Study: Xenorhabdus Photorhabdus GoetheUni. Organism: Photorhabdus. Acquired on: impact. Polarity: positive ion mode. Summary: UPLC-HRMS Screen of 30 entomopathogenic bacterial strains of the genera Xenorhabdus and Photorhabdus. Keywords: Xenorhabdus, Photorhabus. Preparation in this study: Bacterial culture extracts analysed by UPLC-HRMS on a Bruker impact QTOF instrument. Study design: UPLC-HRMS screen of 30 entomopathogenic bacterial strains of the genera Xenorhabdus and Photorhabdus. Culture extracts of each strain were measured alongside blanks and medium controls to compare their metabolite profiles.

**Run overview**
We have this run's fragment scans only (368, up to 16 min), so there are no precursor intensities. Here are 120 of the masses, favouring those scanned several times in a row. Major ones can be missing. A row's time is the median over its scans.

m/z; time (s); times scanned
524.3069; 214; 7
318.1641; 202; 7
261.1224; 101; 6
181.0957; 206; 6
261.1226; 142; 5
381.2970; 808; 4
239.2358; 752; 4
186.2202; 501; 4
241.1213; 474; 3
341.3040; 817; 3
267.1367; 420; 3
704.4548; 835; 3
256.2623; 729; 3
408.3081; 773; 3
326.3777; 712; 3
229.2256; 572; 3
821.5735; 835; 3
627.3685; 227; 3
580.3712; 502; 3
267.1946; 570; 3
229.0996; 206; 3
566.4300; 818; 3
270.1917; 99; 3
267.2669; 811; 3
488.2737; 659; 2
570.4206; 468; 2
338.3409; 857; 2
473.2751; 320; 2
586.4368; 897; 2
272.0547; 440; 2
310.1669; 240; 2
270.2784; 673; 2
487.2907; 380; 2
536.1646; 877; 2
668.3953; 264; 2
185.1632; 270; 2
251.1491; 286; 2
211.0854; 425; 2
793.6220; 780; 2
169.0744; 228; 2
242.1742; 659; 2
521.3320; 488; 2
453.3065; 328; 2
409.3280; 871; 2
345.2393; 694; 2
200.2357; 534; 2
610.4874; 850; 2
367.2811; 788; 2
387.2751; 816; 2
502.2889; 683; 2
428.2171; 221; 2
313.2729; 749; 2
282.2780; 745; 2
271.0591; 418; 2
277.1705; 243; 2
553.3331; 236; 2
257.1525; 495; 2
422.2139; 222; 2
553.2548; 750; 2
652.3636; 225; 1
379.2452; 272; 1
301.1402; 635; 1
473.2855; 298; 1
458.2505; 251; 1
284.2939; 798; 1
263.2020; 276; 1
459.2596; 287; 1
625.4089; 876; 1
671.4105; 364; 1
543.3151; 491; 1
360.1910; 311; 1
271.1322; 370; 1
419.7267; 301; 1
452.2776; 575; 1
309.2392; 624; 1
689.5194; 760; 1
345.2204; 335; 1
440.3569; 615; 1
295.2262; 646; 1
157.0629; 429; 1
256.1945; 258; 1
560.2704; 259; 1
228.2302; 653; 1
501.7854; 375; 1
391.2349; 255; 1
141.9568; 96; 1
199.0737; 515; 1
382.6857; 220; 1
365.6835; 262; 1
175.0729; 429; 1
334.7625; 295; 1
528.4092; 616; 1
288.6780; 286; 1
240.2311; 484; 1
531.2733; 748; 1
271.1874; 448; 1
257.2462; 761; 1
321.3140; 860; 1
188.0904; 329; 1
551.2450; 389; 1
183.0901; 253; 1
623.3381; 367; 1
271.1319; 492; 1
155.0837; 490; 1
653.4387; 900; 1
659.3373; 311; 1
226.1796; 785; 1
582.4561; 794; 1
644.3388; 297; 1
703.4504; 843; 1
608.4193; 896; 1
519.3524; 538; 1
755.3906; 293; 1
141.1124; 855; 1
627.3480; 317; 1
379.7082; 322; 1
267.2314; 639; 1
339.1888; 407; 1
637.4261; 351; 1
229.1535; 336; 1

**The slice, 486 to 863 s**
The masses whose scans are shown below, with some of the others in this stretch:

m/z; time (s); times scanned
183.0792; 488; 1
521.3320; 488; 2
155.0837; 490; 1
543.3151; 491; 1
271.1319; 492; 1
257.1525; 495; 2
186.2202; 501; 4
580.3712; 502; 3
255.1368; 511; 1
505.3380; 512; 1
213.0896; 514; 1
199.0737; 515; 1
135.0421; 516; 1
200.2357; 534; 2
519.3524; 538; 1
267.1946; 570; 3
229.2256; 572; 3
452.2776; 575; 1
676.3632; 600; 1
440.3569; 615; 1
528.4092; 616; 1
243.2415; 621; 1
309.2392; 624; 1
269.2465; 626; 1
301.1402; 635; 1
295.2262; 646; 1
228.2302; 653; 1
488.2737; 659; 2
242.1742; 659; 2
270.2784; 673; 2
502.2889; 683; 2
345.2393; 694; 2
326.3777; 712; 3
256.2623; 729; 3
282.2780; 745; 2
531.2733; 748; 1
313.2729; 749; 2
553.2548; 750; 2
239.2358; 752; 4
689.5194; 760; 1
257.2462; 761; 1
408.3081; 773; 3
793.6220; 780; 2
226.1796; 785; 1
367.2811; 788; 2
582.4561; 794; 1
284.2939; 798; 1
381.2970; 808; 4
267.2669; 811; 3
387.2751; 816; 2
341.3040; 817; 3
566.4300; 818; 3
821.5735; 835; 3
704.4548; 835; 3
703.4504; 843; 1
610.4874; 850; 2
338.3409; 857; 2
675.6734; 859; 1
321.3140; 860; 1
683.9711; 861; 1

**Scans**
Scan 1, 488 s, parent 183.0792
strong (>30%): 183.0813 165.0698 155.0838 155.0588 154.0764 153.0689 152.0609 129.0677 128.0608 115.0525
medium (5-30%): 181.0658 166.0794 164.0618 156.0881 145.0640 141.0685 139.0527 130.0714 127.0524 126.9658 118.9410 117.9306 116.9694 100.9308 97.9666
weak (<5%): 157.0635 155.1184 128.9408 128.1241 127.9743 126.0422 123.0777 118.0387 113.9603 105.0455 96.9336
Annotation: Composition C13H11O+; not identified further.
Assigned peaks: 115.0525 = C9H7+ (C4H4O lost); 127.0524 = C10H7+ (C3H4O lost); 129.0677 = C10H9+ (C3H2O lost); 139.0527 = C11H7+ (C2H4O lost); 141.0685 = C11H9+ (C2H2O lost); 145.0640 = C10H9O+ (C3H2 lost); 153.0689 = C12H9+ (CH2O lost); 155.0838 = C12H11+ (CO lost); 157.0635 = C11H9O+ (C2H2 lost); 165.0698 = C13H9+ (H2O lost)

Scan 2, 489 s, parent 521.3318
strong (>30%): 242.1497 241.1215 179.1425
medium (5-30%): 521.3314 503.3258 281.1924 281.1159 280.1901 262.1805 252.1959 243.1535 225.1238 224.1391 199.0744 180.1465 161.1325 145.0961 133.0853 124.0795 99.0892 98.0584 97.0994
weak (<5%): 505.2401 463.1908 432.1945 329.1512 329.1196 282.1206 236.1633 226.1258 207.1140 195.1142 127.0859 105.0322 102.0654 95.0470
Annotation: C27H44N4O6, [M+H]+: *N=C(C(=O)NC1CC(O)CCNC(=O)C=CC(C)NC1=O)C(C)O with * = one 12:1 acyl chain or an isomer (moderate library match).
Assigned peaks: 97.0994 = C7H13+; 98.0584 = C5H8NO+; 99.0892 = C5H11N2+; 127.0859 = C6H11N2O+; 145.0961 = C6H13N2O2+; 161.1325 = C12H17+; 179.1425 = C12H19O+; 195.1142 = C15H15+; 207.1140 = C16H15+; 236.1633 = C14H22NO2+; 252.1959 = C15H26NO2+; 262.1805 = C16H24NO2+; 280.1901 = C16H26NO3+; 521.3314 = C27H45N4O6+ precursor

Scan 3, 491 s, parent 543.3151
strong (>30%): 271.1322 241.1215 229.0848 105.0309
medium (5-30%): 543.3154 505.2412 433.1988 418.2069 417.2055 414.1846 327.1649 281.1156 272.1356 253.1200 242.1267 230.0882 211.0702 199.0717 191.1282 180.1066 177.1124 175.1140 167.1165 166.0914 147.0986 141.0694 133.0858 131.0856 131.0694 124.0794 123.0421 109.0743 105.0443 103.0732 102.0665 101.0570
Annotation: Elutes with scan 2, and together they fit one molecule, C27H44N4O6, as [M+H]+ there and [M+Na]+ here. [M+Na]+ of C27H44N4O6; a weak lead is Glidobactin A, CCCCCCCC=CCCC(=O)N=C(C(=O)NC1CC(O)CCNC(=O)C=CC(C)NC1=O)C(C)O or something close to it. Likely class: Carboxylic acids and derivatives. Another ion of the same compound would help confirm this.
Assigned peaks: 105.0443 = C6H5N2+; 131.0694 = C6H11O3+; 131.0856 = C10H11+; 141.0694 = C11H9+; 167.1165 = C9H15N2O+; 229.0848 = C14H13O3+; 241.1215 = C16H17O2+; 281.1156 = C18H17O3+; 414.1846 = C21H29NNaO6+; 433.1988 = C19H30N4NaO6+; 543.3154 = C27H44N4NaO6+ precursor

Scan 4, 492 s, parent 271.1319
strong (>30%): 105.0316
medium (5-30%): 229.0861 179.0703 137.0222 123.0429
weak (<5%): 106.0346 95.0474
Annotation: Tentative composition C15H20NaO3+.
Assigned peaks: 123.0429 = C7H7O2+; 137.0222 = C7H5O3+; 179.0703 = C10H11O3+ (C5H9Na lost)

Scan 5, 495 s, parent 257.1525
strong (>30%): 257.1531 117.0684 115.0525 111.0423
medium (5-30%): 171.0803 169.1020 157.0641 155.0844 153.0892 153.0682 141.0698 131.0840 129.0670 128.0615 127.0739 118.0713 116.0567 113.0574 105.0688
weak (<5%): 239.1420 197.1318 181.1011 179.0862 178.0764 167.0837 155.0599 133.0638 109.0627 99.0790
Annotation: Tentative composition C17H21O2+. Another ion of the same compound would help confirm this.
Assigned peaks: 105.0688 = C8H9+; 111.0423 = C6H7O2+; 113.0574 = C6H9O2+; 115.0525 = C9H7+; 117.0684 = C9H9+; 127.0739 = C7H11O2+; 129.0670 = C10H9+; 131.0840 = C10H11+; 141.0698 = C11H9+; 153.0682 = C12H9+; 153.0892 = C9H13O2+; 155.0844 = C12H11+; 157.0641 = C11H9O+; 167.0837 = C13H11+ (C4H10O2 lost); 171.0803 = C12H11O+ (C5H10O lost); 181.1011 = C14H13+ (C3H8O2 lost); 197.1318 = C15H17+ (C2H4O2 lost); 239.1420 = C17H19O+ (H2O lost); 257.1531 = C17H21O2+ precursor

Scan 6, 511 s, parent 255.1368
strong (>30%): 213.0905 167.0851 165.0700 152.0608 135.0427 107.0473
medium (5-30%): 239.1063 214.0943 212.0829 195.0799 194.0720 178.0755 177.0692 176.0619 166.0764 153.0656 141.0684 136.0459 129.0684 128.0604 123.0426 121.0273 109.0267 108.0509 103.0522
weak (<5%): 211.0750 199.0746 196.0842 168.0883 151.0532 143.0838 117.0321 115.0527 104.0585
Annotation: The ion is best explained as C17H19O2+.
Assigned peaks: 103.0522 = C8H7+; 107.0473 = C7H7O+; 109.0267 = C6H5O2+; 115.0527 = C9H7+; 117.0321 = C8H5O+; 121.0273 = C7H5O2+; 123.0426 = C7H7O2+; 129.0684 = C10H9+; 135.0427 = C8H7O2+; 141.0684 = C11H9+; 165.0700 = C13H9+ (C4H10O2 lost); 167.0851 = C13H11+ (C4H8O2 lost); 177.0692 = C14H9+; 195.0799 = C14H11O+ (C3H8O lost); 213.0905 = C14H13O2+ (C3H6 lost); 239.1063 = C16H15O2+ (CH4 lost)

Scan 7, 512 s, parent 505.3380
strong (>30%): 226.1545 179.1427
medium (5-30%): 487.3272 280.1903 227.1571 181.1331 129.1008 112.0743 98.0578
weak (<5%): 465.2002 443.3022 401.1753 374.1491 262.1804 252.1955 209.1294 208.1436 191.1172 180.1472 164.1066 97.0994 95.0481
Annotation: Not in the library, but it fragments like *N=C(C(=O)NC1CC(O)CCNC(=O)C=CC(C)NC1=O)C(C)O with * = one 12:1 acyl chain offset by -15.9949 = -O. Formula C27H44N4O5, [M+H]+. Likely change: one oxygen fewer (a deoxy form). The formula is firmer than the structure.
Assigned peaks: 95.0481 = C6H7O+; 97.0994 = C7H13+; 129.1008 = C6H13N2O+; 179.1427 = C12H19O+; 191.1172 = C11H15N2O+; 208.1436 = C11H18N3O+; 209.1294 = C16H17+; 252.1955 = C15H26NO2+; 262.1804 = C16H24NO2+; 443.3022 = C25H39N4O3+ (C2H6O2 lost); 487.3272 = C27H43N4O4+ (H2O lost)

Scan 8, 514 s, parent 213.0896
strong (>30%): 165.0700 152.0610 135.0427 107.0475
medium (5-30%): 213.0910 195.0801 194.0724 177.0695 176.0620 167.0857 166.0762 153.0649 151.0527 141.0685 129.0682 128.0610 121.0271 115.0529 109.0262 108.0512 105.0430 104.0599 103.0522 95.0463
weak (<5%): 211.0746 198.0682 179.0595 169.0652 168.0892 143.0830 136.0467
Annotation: Composition C14H13O2+; not identified further.
Assigned peaks: 103.0522 = C8H7+; 107.0475 = C7H7O+; 109.0262 = C6H5O2+; 115.0529 = C9H7+ (C5H6O2 lost); 121.0271 = C7H5O2+ (C7H8 lost); 129.0682 = C10H9+ (C4H4O2 lost); 135.0427 = C8H7O2+ (C6H6 lost); 141.0685 = C11H9+ (C3H4O2 lost); 151.0527 = C12H7+ (C2H6O2 lost); 165.0700 = C13H9+ (CH4O2 lost); 167.0857 = C13H11+ (CH2O2 lost); 177.0695 = C14H9+ (2 H2O lost); 195.0801 = C14H11O+ (H2O lost); 213.0910 = C14H13O2+ precursor

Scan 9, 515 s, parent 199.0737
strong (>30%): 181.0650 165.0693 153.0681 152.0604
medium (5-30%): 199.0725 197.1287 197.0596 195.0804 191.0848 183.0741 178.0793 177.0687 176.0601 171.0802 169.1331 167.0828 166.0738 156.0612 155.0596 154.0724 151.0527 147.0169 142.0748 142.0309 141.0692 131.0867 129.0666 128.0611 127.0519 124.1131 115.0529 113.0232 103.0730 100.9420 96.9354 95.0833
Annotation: Tentative composition C13H11O2+.
Assigned peaks: 115.0529 = C9H7+ (C4H4O2 lost); 127.0519 = C10H7+ (C3H4O2 lost); 141.0692 = C11H9+ (C2H2O2 lost); 151.0527 = C12H7+ (CH4O2 lost); 153.0681 = C12H9+ (CH2O2 lost); 171.0802 = C12H11O+ (CO lost); 181.0650 = C13H9O+ (H2O lost); 199.0725 = C13H11O2+ precursor

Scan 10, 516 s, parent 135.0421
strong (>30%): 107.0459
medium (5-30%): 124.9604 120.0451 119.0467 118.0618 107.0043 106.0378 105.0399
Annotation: Tentative composition C8H7O2+. May be an in-source fragment.

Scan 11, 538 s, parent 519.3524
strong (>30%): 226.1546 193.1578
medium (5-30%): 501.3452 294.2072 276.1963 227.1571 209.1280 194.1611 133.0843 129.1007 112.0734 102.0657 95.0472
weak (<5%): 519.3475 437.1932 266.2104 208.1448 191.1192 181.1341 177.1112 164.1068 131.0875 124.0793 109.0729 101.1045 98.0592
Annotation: C28H47N4O5+; most likely C28H46N4O5 as [M+H]+. No structure assigned.
Structure candidates, most likely first: CC(C)CCCCCC=CC=CC(=O)NC(C(=O)NC1CCCCNC(=O)C=CC(C)NC1=O)C(C)O as [M+H]+: 43%; CC(C)CCCCCC=CC=CC(=O)NC(C(=O)NC1CC(O)CCNC(=O)CCC(C)NC1=O)C(C)O as [M+H-H2O]+: 6%; other: 51%
Assigned peaks: 95.0472 = C6H7O+; 102.0657 = C3H8N3O+; 129.1007 = C6H13N2O+; 193.1578 = C13H21O+; 209.1280 = C11H17N2O2+; 276.1963 = C17H26NO2+; 519.3475 = C28H47N4O5+ precursor

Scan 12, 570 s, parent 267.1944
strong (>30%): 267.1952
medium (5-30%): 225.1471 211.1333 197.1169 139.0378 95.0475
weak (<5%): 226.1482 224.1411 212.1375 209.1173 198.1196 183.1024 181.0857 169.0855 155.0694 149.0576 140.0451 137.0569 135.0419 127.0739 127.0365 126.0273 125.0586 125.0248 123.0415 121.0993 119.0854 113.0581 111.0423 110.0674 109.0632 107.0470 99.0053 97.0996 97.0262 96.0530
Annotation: C16H27O3+; most likely C16H26O3 as [M+H]+. No structure assigned. Likely class: Pyrans.
Assigned peaks: 95.0475 = C6H7O+; 97.0262 = C5H5O2+; 97.0996 = C7H13+; 99.0053 = C4H3O3+; 107.0470 = C7H7O+; 109.0632 = C7H9O+; 111.0423 = C6H7O2+; 113.0581 = C6H9O2+; 119.0854 = C9H11+; 121.0993 = C9H13+; 123.0415 = C7H7O2+; 125.0586 = C7H9O2+; 127.0365 = C6H7O3+; 127.0739 = C7H11O2+; 135.0419 = C8H7O2+; 137.0569 = C8H9O2+; 139.0378 = C7H7O3+; 155.0694 = C8H11O3+; 169.0855 = C9H13O3+ (C7H14 lost); 181.0857 = C10H13O3+ (C6H14 lost); 197.1169 = C11H17O3+ (C5H10 lost); 209.1173 = C12H17O3+ (C4H10 lost); 225.1471 = C13H21O3+ (C3H6 lost); 267.1952 = C16H27O3+ precursor

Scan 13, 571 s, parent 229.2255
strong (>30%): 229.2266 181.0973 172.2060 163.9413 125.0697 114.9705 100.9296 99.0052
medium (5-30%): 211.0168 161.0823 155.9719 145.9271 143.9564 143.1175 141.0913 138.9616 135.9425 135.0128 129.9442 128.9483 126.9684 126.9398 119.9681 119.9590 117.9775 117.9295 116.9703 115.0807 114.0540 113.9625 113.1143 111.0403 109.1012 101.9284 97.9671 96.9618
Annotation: Tentative composition C13H29N2O+. This scan alone may not settle the call. Some main peaks are unassigned, so the spectrum may be mixed.

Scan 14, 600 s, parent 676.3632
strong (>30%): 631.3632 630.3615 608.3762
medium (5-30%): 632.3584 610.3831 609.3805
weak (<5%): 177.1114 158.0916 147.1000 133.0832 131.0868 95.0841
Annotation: Candidate ion formulas, none certain: C33H58NO11S+, score 0.09. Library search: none.

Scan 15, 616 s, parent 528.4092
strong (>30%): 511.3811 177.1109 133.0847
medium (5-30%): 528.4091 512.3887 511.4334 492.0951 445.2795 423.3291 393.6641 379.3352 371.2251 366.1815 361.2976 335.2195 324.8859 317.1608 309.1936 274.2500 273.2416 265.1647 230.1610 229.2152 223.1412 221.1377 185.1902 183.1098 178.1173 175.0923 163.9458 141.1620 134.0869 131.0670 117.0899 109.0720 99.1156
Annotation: C26H58NO9+; most likely C26H54O9 as [M+NH4]+. No structure assigned.
Structure candidates for C26H54O9 [M+NH4]+, most likely first: CCCCCCCCCCOCCOCCOCCOCCOCCOCCOCCOCCO: 53%; CC(C)CCCCCCCOCCOCCOCCOCCOCCOCCOCCOCCO: 4%; other: 43%
Assigned peaks: 99.1156 = C7H15+; 117.0899 = C6H13O2+; 133.0847 = C6H13O3+; 141.1620 = C10H21+; 177.1109 = C8H17O4+; 185.1902 = C12H25O+; 221.1377 = C10H21O5+; 229.2152 = C14H29O2+; 273.2416 = C16H33O3+; 274.2500 = C19H32N+; 371.2251 = C16H35O9+; 423.3291 = C22H47O7+; 511.3811 = C26H55O9+ (NH3 lost); 528.4091 = C26H58NO9+ precursor

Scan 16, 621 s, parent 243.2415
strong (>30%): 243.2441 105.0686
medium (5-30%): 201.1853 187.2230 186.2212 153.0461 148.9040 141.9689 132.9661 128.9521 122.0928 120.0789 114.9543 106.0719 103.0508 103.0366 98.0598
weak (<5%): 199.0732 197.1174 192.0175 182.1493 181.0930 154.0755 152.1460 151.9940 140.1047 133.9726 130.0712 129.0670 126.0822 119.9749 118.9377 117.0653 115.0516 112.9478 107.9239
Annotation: Candidate ion formulas, none certain: C14H31N2O+, score 0.15. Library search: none.

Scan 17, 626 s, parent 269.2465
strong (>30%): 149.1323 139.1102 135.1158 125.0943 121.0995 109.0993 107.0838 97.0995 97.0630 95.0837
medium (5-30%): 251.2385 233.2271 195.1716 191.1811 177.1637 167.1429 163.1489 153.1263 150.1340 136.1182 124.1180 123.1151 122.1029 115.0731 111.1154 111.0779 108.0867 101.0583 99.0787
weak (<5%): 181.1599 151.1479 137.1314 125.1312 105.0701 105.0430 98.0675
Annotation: Composition C17H33O2+; not identified further.
Assigned peaks: 95.0837 = C7H11+; 97.0630 = C6H9O+; 97.0995 = C7H13+; 99.0787 = C6H11O+; 101.0583 = C5H9O2+; 105.0701 = C8H9+; 107.0838 = C8H11+; 109.0993 = C8H13+; 111.0779 = C7H11O+; 111.1154 = C8H15+; 115.0731 = C6H11O2+; 121.0995 = C9H13+; 123.1151 = C9H15+; 125.0943 = C8H13O+; 125.1312 = C9H17+; 135.1158 = C10H15+; 137.1314 = C10H17+; 139.1102 = C9H15O+; 151.1479 = C11H19+; 153.1263 = C10H17O+; 167.1429 = C11H19O+; 195.1716 = C13H23O+ (C4H10O lost)

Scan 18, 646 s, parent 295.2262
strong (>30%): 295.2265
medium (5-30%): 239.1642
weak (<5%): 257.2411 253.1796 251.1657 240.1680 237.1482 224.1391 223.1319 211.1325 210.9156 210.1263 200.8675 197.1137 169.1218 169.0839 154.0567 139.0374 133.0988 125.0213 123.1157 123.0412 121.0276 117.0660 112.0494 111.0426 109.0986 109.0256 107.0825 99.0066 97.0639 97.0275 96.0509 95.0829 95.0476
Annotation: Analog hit: Photopyrone A | CCCCCCc1c(O)cc(CC(C)C)oc1=O | [M+H]+ | delta +42.0470 | +C3H6. That gives C18H30O3 ([M+H]+). The link is tentative.
Assigned peaks: 95.0476 = C6H7O+; 95.0829 = C7H11+; 97.0275 = C5H5O2+; 99.0066 = C4H3O3+; 109.0256 = C6H5O2+; 109.0986 = C8H13+; 111.0426 = C6H7O2+; 121.0276 = C7H5O2+; 123.0412 = C7H7O2+; 125.0213 = C6H5O3+; 139.0374 = C7H7O3+; 169.0839 = C9H13O3+; 169.1218 = C10H17O2+; 197.1137 = C11H17O3+ (C7H14 lost); 211.1325 = C12H19O3+ (C6H12 lost); 223.1319 = C13H19O3+ (C5H12 lost); 237.1482 = C14H21O3+ (C4H10 lost); 239.1642 = C14H23O3+ (C4H8 lost); 253.1796 = C15H25O3+ (C3H6 lost); 295.2265 = C18H31O3+ precursor

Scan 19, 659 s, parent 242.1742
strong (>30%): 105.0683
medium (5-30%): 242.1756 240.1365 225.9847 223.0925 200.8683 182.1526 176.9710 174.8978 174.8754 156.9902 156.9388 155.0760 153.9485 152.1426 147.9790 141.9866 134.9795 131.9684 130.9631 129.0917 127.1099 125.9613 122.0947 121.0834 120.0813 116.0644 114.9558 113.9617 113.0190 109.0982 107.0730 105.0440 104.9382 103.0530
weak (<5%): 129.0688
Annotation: Tentative composition C13H24NO3+.
Assigned peaks: 103.0530 = C8H7+; 105.0683 = C8H9+; 120.0813 = C8H10N+; 121.0834 = C5H13O3+; 122.0947 = C8H12N+; 127.1099 = C8H15O+; 129.0688 = C10H9+; 152.1426 = C10H18N+ (C3H6O3 lost); 182.1526 = C11H20NO+ (C2H4O2 lost); 242.1756 = C13H24NO3+ precursor

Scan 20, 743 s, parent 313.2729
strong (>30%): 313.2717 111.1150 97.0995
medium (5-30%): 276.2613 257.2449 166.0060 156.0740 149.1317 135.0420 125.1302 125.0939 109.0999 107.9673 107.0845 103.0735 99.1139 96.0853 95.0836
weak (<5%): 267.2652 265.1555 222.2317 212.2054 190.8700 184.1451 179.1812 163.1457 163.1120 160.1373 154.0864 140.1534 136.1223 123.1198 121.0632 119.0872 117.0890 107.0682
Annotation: Composition C19H37O3+; not identified further.
Assigned peaks: 95.0836 = C7H11+; 97.0995 = C7H13+; 103.0735 = C5H11O2+; 107.0682 = C4H11O3+; 107.0845 = C8H11+; 109.0999 = C8H13+; 111.1150 = C8H15+; 117.0890 = C6H13O2+; 121.0632 = C8H9O+; 125.0939 = C8H13O+; 125.1302 = C9H17+; 149.1317 = C11H17+; 163.1120 = C11H15O+; 257.2449 = C16H33O2+ (C3H4O lost); 267.2652 = C18H35O+ (CH2O2 lost); 313.2717 = C19H37O3+ precursor

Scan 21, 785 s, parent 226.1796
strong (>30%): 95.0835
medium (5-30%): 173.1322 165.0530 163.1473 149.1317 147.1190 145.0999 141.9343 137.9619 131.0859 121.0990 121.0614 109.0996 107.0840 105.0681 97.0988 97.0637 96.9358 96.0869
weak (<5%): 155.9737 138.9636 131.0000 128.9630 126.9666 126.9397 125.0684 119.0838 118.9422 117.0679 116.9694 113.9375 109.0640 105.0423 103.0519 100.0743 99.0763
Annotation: Composition C13H24NO2+; not identified further.
Assigned peaks: 95.0835 = C7H11+; 97.0637 = C6H9O+; 97.0988 = C7H13+; 105.0681 = C8H9+; 107.0840 = C8H11+; 109.0640 = C7H9O+; 109.0996 = C8H13+; 117.0679 = C9H9+; 121.0990 = C9H13+; 131.0859 = C10H11+; 145.0999 = C11H13+; 149.1317 = C11H17+ (C2H7NO2 lost); 163.1473 = C12H19+ (CH5NO2 lost); 173.1322 = C13H17+ (2 H2O + NH3 lost)

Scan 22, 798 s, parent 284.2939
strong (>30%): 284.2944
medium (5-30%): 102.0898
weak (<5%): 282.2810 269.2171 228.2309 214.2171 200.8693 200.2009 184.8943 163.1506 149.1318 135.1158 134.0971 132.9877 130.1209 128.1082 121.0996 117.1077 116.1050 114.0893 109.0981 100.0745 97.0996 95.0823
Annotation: C18H38NO+; most likely C18H37NO as [M+H]+. No structure assigned.
Structure candidates for C18H37NO [M+H]+, most likely first: N,N-dimethylhexadecanamide, CCCCCCCCCCCCCCCC(=O)N(C)C: 29%; other: 71%
Assigned peaks: 97.0996 = C7H13+; 100.0745 = C5H10NO+; 102.0898 = C5H12NO+; 114.0893 = C6H12NO+; 116.1050 = C6H14NO+; 121.0996 = C9H13+; 130.1209 = C7H16NO+; 135.1158 = C10H15+; 149.1318 = C11H17+; 200.2009 = C12H26NO+ (C6H12 lost); 228.2309 = C14H30NO+ (C4H8 lost); 284.2944 = C18H38NO+ precursor

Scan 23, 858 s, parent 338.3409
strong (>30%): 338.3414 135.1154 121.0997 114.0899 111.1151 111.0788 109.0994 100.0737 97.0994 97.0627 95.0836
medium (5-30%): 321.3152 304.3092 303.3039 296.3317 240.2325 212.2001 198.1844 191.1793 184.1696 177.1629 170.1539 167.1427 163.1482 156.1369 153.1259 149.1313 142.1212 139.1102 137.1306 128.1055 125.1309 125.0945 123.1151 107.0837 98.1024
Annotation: Level 3: C22H43NO | [M+H]+ | FA 22:1 amide or isomer.
Assigned peaks: 95.0836 = C7H11+; 97.0994 = C7H13+; 100.0737 = C5H10NO+; 107.0837 = C8H11+; 109.0994 = C8H13+; 111.1151 = C8H15+; 114.0899 = C6H12NO+; 121.0997 = C9H13+; 123.1151 = C9H15+; 125.0945 = C8H13O+; 128.1055 = C7H14NO+; 135.1154 = C10H15+; 137.1306 = C10H17+; 139.1102 = C9H15O+; 142.1212 = C8H16NO+; 149.1313 = C11H17+; 153.1259 = C10H17O+; 156.1369 = C9H18NO+; 163.1482 = C12H19+; 167.1427 = C11H19O+; 170.1539 = C10H20NO+; 177.1629 = C13H21+; 184.1696 = C11H22NO+; 198.1844 = C12H24NO+; 212.2001 = C13H26NO+; 296.3317 = C20H42N+ (C2H2O lost); 303.3039 = C22H39+ (H2O + NH3 lost); 321.3152 = C22H41O+ (NH3 lost); 338.3414 = C22H44NO+ precursor

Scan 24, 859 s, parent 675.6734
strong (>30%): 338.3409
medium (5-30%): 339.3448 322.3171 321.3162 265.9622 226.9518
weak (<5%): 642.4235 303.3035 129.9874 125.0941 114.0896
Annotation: Elutes with scan 23, and the two masses fit one molecule, C22H43NO, as [M+H]+ there and [2M+H]+ here. That would make the ion C44H87N2O2+.
Assigned peaks: 303.3035 = C22H39+; 338.3409 = C22H44NO+

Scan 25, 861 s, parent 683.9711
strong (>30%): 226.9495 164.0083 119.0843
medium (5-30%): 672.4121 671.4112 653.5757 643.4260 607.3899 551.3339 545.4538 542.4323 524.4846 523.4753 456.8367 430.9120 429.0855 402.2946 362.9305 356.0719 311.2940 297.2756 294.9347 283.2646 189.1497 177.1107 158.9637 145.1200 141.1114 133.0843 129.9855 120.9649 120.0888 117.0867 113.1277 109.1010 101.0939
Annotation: Low-mass fragments fit 109.1010 C8H13+. No confident formula. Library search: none.

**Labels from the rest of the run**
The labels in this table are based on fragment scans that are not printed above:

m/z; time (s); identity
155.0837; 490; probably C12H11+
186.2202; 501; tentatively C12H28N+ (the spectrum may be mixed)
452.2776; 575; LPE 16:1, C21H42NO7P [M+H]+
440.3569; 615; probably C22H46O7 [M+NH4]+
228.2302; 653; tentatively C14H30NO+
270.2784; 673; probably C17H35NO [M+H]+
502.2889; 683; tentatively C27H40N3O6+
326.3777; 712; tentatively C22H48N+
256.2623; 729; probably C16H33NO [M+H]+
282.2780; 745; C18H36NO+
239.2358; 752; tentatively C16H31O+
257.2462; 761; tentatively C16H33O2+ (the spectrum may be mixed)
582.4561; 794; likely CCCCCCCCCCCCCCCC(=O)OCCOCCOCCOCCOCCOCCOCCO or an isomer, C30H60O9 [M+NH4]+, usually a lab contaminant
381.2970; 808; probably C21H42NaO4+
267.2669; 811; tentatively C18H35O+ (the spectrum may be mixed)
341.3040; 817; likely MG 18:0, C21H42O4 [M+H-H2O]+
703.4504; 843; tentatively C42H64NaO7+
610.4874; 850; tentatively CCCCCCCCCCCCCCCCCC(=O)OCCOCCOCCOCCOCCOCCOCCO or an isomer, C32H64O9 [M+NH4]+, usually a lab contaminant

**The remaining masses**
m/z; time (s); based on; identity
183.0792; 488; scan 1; C13H11O+
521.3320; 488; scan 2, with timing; probably [M+H]+ of the molecule that gives 543.3151 (tentatively Glidobactin A or an isomer)
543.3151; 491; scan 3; tentatively Glidobactin A or an isomer, C27H44N4O6 [M+Na]+
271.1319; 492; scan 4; tentatively C15H20NaO3+
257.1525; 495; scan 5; tentatively C17H21O2+
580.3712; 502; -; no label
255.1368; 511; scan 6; C17H19O2+
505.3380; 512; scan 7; probably C27H44N4O5 [M+H]+
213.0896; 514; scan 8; C14H13O2+
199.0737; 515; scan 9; tentatively C13H11O2+
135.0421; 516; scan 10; tentatively C8H7O2+
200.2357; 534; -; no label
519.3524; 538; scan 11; probably C28H46N4O5 [M+H]+
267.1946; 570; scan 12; probably C16H26O3 [M+H]+
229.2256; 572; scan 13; tentatively C13H29N2O+ (the spectrum may be mixed)
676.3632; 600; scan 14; no label
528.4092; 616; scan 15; probably C26H54O9 [M+NH4]+
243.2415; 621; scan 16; no label
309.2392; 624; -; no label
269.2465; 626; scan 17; C17H33O2+
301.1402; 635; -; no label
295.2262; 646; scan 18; probably C18H30O3 [M+H]+
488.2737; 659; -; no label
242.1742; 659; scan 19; tentatively C13H24NO3+
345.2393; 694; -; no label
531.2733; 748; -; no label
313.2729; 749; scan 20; C19H37O3+
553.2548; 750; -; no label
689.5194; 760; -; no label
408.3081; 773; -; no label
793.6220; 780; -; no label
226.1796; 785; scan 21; C13H24NO2+
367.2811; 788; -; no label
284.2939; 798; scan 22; probably C18H37NO [M+H]+
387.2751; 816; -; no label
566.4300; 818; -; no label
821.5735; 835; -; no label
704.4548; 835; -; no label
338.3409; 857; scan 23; tentatively FA 22:1 amide or an isomer, C22H43NO [M+H]+, usually a lab contaminant
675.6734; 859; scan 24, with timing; probably [2M+H]+ of the molecule that gives 338.3409 (tentatively FA 22:1 amide or an isomer), usually a lab contaminant
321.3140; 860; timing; probably [M+H-NH3]+ of the molecule that gives 338.3409 (tentatively FA 22:1 amide or an isomer), usually a lab contaminant
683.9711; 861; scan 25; no label

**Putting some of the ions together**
- At 491 s, 2 masses probably come from one molecule, tentatively Glidobactin A or an isomer (C27H44N4O6): 543.3151 [M+Na]+ and 521.3320 [M+H]+.
- At 857 s, 3 masses probably come from one molecule, tentatively FA 22:1 amide or an isomer (C22H43NO), usually a lab contaminant: 338.3409 [M+H]+, 675.6734 [2M+H]+ and 321.3140 [M+H-NH3]+.